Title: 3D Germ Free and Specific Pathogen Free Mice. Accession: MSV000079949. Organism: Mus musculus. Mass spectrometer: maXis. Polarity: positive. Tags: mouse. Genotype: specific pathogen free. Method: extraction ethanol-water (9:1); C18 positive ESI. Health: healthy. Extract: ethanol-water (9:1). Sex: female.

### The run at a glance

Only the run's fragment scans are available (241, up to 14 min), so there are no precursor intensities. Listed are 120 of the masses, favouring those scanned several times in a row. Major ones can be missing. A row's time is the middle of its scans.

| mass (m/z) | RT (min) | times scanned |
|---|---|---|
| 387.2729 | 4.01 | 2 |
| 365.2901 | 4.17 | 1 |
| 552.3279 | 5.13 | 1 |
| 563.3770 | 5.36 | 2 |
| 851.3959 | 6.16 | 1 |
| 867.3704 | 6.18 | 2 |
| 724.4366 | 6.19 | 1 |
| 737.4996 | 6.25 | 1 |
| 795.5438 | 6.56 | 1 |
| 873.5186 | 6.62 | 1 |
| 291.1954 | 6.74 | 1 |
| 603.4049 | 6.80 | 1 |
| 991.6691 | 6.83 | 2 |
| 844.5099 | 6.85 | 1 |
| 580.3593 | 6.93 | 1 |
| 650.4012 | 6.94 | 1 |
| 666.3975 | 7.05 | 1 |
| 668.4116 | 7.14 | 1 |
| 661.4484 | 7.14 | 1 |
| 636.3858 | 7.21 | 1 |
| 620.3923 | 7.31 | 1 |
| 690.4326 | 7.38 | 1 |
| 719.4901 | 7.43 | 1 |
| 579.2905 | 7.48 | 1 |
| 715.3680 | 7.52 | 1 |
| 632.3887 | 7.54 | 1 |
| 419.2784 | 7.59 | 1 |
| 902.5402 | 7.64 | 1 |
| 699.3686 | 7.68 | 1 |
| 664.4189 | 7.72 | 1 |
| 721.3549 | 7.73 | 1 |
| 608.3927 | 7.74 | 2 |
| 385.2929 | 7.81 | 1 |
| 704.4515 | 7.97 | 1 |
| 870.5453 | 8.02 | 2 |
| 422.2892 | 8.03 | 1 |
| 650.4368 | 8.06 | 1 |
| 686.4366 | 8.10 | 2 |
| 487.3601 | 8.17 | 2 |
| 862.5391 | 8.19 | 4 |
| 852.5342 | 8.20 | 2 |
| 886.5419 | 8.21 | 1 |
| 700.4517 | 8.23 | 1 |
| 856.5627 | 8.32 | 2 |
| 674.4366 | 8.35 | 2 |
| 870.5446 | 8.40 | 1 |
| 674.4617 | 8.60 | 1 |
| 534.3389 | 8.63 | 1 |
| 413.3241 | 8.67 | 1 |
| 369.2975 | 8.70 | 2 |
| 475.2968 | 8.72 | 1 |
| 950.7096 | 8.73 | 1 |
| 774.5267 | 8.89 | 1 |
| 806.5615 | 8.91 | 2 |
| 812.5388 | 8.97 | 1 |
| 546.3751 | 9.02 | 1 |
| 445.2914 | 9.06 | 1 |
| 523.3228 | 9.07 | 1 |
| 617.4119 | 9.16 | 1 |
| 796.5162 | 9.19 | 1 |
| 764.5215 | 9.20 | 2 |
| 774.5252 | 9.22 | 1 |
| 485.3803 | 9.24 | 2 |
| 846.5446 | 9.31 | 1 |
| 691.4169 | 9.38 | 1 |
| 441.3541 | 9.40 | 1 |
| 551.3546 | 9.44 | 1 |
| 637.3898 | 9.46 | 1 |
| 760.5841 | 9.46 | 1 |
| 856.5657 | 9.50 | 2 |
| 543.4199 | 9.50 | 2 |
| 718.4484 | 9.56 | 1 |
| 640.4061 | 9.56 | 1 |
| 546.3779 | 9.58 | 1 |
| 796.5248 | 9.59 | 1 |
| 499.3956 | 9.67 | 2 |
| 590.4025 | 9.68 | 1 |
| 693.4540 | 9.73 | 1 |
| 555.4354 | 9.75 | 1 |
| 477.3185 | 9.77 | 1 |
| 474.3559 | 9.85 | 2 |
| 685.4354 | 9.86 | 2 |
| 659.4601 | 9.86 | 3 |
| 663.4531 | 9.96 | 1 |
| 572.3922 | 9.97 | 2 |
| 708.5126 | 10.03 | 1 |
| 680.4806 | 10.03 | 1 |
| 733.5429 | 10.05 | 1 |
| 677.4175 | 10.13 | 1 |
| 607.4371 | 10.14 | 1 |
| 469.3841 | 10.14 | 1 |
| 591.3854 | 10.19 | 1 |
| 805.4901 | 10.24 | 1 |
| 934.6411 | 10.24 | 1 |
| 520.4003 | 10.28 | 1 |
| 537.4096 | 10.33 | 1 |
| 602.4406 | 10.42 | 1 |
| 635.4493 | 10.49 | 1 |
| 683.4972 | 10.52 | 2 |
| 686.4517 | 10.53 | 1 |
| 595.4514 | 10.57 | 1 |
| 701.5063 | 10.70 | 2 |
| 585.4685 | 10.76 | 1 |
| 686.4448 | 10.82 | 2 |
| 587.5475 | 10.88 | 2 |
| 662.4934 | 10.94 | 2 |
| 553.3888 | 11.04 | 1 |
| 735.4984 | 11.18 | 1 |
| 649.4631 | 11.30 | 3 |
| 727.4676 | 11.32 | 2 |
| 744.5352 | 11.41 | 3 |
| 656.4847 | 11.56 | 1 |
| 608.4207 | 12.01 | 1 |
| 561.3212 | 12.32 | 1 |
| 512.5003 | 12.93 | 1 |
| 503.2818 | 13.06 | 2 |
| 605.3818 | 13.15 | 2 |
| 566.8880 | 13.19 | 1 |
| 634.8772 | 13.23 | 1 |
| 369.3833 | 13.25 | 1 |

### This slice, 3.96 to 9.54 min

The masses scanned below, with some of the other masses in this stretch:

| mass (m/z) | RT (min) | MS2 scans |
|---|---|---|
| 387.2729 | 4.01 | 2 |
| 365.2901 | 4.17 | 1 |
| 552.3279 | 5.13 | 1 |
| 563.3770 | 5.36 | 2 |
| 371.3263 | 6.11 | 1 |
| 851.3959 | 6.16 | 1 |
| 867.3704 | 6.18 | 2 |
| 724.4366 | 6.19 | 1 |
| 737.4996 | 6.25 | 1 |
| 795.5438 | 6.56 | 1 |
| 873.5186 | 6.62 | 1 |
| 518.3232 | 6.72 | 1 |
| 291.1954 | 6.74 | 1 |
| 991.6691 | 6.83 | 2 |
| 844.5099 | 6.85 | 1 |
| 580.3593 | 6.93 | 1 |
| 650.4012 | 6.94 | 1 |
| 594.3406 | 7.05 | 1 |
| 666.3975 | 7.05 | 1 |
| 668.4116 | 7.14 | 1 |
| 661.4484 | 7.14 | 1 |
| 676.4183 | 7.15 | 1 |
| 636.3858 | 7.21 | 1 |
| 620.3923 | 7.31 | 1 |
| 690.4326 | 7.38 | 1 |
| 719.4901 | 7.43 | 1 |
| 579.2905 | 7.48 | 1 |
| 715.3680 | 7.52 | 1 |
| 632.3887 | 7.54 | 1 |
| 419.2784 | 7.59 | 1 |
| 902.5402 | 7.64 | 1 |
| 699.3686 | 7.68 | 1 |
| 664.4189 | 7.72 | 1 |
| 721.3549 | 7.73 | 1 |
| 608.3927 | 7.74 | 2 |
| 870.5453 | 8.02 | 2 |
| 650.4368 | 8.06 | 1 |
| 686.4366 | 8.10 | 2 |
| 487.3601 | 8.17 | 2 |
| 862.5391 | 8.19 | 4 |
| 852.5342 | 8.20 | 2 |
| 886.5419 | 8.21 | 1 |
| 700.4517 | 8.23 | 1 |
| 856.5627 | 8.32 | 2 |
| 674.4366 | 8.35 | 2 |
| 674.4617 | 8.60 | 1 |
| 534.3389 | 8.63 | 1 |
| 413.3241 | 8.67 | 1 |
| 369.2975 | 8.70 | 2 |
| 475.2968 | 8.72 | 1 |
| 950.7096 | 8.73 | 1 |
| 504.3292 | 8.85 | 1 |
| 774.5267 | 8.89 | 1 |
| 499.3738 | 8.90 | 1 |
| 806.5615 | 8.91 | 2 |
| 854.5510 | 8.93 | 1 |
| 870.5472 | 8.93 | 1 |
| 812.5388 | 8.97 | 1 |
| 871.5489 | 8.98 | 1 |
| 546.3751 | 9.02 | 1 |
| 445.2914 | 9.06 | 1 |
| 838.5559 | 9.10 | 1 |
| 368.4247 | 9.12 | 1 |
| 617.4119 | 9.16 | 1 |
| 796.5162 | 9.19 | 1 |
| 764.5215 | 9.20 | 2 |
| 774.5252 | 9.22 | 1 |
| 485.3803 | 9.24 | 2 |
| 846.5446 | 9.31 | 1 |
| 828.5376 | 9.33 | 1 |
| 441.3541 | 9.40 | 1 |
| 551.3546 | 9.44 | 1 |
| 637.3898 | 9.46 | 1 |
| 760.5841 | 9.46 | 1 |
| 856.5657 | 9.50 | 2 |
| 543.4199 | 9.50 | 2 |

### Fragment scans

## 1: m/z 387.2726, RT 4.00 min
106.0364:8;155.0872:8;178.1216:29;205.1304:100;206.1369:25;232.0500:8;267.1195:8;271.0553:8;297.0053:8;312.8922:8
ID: Best ion formula, uncertain: C20H36N4NaO2+. A better scan would help confirm this. (p = 0.90)

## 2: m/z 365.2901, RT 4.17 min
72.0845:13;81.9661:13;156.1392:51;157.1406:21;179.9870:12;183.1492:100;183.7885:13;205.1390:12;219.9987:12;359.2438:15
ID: Composition C20H37N4O2+; not identified further. A better scan would help confirm this. (p = 0.93)

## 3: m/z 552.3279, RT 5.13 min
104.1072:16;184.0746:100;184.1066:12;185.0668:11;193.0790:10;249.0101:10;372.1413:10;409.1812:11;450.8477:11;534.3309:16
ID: Composition C26H51NO9P+; not identified further. A better scan would help confirm this. (p = 0.94)

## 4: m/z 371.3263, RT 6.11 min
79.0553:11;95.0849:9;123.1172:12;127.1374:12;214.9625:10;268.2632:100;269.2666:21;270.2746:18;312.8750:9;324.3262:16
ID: Fragments: 268.2632 C17H34NO+, 123.1172 C9H15+. Best ion formula, uncertain: C21H43N2O3+. (p = 0.88)

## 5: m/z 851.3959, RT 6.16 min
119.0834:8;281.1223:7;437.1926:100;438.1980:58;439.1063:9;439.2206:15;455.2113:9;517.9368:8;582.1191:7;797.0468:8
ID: Best ion formula, uncertain: C48H60NaO12+. A better scan would help confirm this. (p = 0.71)

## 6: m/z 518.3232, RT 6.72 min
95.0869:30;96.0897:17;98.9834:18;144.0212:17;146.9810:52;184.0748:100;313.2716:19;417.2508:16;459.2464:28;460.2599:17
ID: Best ion formula, uncertain: C26H49NO7P+.

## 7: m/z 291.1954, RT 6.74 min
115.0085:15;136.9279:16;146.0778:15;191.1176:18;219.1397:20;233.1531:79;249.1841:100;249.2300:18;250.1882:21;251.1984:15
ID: Mass differences fit C2H2O to 249.1841. Assigned product ions: 249.1841 C16H25O2+, 233.1531 C15H21O2+. Composition C18H27O3+; not identified further.

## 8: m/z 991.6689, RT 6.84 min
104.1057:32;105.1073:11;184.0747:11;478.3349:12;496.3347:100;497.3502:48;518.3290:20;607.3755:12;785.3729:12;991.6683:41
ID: Composition C48H101N2O14P2+; not identified further. A better scan would help confirm this. (p = 0.95)

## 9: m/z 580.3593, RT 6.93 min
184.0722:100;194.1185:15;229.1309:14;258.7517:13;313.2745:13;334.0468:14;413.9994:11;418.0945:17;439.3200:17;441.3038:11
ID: Assigned ions: 439.3200 C22H48O6P+, 313.2745 C19H37O3+, 194.1185 C11H16NO2+. Best ion formula, uncertain: C28H55NO9P+.

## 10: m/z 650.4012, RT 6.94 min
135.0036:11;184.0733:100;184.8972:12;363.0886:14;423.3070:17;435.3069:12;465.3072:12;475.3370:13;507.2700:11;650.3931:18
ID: Best ion formula, uncertain: C32H61NO10P+. A better scan would help confirm this. (p = 0.69)

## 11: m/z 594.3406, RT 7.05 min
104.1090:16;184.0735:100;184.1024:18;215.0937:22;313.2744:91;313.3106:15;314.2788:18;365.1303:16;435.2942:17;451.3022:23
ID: Fragment formulas: 313.3106 C20H41O2+, 313.2744 C19H37O3+. Best ion formula, uncertain: C28H53NO10P+. (p = 0.57)

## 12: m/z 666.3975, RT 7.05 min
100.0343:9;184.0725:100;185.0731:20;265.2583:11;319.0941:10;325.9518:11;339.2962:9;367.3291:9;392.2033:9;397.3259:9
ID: Likely the lipid PC 24:2;O3 (C32H60NO11P, [M+H]+). A better scan would help confirm this. (p = 0.79)

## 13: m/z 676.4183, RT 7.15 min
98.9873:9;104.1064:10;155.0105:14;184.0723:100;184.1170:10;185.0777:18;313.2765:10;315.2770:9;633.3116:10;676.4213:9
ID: Fragment formulas: 155.0105 C3H8O5P+, 104.1064 C5H14NO+. Tentatively the lipid PS 28:2 (C34H62NO10P, [M+H]+). (p = 0.57)

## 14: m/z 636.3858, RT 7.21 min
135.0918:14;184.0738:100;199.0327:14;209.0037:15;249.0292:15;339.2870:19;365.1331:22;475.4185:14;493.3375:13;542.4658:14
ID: Best ion formula, uncertain: C31H59NO10P+. A better scan would help confirm this.

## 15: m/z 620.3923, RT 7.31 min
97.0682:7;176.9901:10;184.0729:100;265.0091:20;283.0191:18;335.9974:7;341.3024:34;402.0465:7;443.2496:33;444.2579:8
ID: Best ion formula, uncertain: C31H59NO9P+. (p = 0.80) Likely class: Glycerophospholipids.

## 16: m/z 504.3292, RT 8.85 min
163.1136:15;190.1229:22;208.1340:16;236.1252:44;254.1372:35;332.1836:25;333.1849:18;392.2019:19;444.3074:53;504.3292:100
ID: Mass differences fit C2H4O2 to 444.3074. Assigned product ions: 444.3074 C25H43NNaO4+, 332.1836 C17H27NNaO4+, 236.1252 C11H19NNaO3+, 190.1229 C12H16NO+. Best ion formula, uncertain: C27H47NNaO6+. (p = 0.61)

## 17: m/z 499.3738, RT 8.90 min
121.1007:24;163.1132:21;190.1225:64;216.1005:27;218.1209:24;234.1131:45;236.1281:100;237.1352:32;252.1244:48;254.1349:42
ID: Best ion formula, uncertain: C27H51N2O6+. Another ion of the same compound would help confirm this. (p = 0.60)

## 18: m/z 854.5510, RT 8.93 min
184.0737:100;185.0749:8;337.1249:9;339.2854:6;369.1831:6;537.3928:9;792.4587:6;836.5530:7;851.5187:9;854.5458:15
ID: Best ion formula, uncertain: C46H81NO11P+. (p = 0.59)

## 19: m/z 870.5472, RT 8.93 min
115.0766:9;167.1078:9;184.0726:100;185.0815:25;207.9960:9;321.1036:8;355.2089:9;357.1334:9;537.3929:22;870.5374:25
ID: Assigned ions: 357.1334 C20H21O6+, 185.0815 C9H13O4+. Best ion formula, uncertain: C46H81NO12P+. (p = 0.57) Likely class: Glycerophospholipids.

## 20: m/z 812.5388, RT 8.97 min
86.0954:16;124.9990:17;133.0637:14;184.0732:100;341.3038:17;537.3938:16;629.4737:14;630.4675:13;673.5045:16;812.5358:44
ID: Assigned product ions: 341.3038 C21H41O3+, 124.9990 C2H6O4P+. C44H79NO10P+; most likely C44H78NO10P as [M+H]+. No structure assigned. (p = 0.74)

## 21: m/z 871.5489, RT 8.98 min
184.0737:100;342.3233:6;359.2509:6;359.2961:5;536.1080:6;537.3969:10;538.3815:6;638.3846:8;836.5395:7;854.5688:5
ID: Best ion formula, uncertain: C46H81NO12P+. The selected precursor is its M+1 isotope peak. (p = 0.70)

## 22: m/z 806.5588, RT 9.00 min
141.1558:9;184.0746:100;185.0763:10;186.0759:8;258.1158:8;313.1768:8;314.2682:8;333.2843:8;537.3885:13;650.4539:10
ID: Best ion formula, uncertain: C42H81NO11P+. A better scan would help confirm this. (p = 0.54)

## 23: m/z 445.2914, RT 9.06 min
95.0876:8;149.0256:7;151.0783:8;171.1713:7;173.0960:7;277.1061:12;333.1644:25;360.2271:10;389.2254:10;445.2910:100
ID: Best ion formula, uncertain: C25H42NaO5+. Another ion of the same compound would help confirm this.

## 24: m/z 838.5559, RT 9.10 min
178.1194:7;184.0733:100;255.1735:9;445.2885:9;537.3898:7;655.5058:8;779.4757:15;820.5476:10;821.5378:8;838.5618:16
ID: Peaks explained: 821.5378 C46H78O10P+, 820.5476 C46H79NO9P+, 537.3898 C28H58O7P+. Tentatively the lipid PC 38:6;O2 (C46H80NO10P, [M+H]+). (p = 0.57)

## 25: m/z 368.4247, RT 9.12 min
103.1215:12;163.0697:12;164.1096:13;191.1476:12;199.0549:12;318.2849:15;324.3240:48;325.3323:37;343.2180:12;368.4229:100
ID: Best ion formula, uncertain: C25H54N+. Some main peaks are unassigned, so the spectrum may be mixed.

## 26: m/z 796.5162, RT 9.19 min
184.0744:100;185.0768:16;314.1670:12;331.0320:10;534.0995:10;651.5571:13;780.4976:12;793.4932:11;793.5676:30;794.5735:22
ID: Tentatively the lipid PS 37:5 (C43H74NO10P, [M+H]+). A better scan would help confirm this. (p = 0.66)

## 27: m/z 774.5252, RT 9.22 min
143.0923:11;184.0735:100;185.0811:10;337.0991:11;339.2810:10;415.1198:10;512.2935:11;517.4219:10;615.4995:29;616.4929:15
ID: Fragment formulas: 616.4929 C38H66NO5+, 615.4995 C39H67O5+, 517.4219 C33H57O4+, 185.0811 C9H13O4+. Likely the lipid PS 35:2 (C41H76NO10P, [M+H]+). (p = 0.74)

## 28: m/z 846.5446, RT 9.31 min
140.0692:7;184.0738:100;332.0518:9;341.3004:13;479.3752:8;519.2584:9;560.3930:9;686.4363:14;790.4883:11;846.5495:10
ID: Best ion formula, uncertain: C44H81NO12P+. A better scan would help confirm this. (p = 0.74).
Candidates for C44H80NO12P [M+H]+, with the chance of each:
- CCCCCCC=CCCCCCCCC(=O)OCC(COP(=O)([O-])OCC[N+](C)(C)C)OC(=O)CCCCC(=O)CC1C(O)CC(O)C1C=CC(O)CCCCC 0.07
- CCCCCCCCCCCCCCCC(=O)OCC(COP(=O)([O-])OCC[N+](C)(C)C)OC(=O)CCCC=CCC1C2CC(OO2)C1C=CC(CCCCC)OO 0.03
- not listed 0.90

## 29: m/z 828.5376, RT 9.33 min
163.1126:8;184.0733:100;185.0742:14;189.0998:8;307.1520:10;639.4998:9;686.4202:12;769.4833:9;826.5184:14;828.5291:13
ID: Best ion formula, uncertain: C44H79NO11P+. (p = 0.72) Likely class: Glycerophospholipids.

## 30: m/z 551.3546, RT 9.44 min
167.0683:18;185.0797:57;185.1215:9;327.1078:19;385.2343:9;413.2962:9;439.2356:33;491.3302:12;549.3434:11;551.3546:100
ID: Best ion formula, uncertain: C29H52NaO8+. A better scan would help confirm this.

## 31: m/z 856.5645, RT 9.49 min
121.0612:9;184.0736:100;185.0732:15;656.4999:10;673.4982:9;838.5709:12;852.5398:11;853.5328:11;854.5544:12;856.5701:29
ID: Composition C46H83NO11P+; not identified further. A better scan would help confirm this. (p = 0.95)

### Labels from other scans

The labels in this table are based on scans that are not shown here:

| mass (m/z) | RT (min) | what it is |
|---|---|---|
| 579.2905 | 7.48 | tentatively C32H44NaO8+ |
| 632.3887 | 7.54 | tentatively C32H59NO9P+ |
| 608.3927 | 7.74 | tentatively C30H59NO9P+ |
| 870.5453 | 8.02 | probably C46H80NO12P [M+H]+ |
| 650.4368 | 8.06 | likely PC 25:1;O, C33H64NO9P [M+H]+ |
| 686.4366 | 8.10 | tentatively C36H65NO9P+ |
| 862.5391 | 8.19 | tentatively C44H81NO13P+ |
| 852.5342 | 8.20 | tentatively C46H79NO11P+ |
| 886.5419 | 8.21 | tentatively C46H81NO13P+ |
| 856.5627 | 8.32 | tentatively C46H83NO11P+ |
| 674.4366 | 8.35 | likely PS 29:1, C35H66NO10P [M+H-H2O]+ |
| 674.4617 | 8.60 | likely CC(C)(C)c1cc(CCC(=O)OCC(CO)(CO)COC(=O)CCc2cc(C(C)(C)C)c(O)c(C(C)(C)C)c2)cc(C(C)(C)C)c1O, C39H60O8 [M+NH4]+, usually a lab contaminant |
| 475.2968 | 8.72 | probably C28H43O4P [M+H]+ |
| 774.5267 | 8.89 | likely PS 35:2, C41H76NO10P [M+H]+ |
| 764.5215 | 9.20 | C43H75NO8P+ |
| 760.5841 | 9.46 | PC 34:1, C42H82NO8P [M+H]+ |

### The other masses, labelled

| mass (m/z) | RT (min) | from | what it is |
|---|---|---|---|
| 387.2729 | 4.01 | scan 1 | tentatively C20H36N4NaO2+ |
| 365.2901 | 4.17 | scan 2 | probably C20H37N4O2+ |
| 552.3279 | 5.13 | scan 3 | probably C26H51NO9P+ |
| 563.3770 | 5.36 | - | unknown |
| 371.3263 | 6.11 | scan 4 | tentatively C21H43N2O3+ |
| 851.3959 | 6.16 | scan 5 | tentatively C48H60NaO12+ |
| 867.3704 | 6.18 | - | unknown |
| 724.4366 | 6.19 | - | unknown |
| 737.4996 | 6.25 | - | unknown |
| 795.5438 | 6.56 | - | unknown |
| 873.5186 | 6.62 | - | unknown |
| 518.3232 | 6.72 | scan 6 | tentatively C26H49NO7P+ |
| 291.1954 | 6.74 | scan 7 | probably C18H27O3+ |
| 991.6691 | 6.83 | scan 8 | probably C48H101N2O14P2+ |
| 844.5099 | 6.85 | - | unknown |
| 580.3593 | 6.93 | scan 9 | tentatively C28H55NO9P+ |
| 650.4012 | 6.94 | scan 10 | tentatively C32H61NO10P+ |
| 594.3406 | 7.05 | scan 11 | tentatively C28H53NO10P+ |
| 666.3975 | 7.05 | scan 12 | likely PC 24:2;O3, C32H60NO11P [M+H]+ |
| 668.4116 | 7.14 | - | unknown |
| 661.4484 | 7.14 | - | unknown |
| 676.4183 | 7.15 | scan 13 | tentatively PS 28:2, C34H62NO10P [M+H]+ |
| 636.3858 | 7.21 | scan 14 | tentatively C31H59NO10P+ |
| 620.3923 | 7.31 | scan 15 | tentatively C31H59NO9P+ |
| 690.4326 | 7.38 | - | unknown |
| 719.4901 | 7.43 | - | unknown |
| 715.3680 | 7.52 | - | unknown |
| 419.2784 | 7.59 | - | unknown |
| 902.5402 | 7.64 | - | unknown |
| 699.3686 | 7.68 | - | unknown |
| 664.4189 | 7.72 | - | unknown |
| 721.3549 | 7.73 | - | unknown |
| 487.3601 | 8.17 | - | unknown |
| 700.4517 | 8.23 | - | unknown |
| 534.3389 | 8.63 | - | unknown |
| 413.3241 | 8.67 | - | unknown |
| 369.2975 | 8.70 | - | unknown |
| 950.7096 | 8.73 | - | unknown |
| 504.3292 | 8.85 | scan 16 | tentatively C27H47NNaO6+ |
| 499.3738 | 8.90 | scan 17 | tentatively C27H51N2O6+ |
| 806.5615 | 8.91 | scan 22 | tentatively C42H81NO11P+ |
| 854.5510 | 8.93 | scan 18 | tentatively C46H81NO11P+ |
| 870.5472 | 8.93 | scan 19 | tentatively C46H81NO12P+ |
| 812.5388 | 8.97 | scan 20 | probably C44H78NO10P [M+H]+ |
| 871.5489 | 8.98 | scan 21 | perhaps an isotope peak of C46H81NO12P+ |
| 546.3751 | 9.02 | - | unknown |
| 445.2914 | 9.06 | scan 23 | tentatively C25H42NaO5+ |
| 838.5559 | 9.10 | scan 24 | tentatively PC 38:6;O2, C46H80NO10P [M+H]+ |
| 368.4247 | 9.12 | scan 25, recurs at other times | tentatively C25H54N+ (the spectrum may be mixed) (perhaps background, or a peak's tail) |
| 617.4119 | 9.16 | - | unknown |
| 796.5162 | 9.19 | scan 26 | tentatively PS 37:5, C43H74NO10P [M+H]+ |
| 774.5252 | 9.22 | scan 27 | likely PS 35:2, C41H76NO10P [M+H]+ |
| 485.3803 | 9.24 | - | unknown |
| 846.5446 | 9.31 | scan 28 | tentatively C44H81NO12P+ |
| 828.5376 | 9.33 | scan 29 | tentatively C44H79NO11P+ |
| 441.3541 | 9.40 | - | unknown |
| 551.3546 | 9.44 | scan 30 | tentatively C29H52NaO8+ |
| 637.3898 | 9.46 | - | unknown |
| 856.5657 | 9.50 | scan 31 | probably C46H83NO11P+ |
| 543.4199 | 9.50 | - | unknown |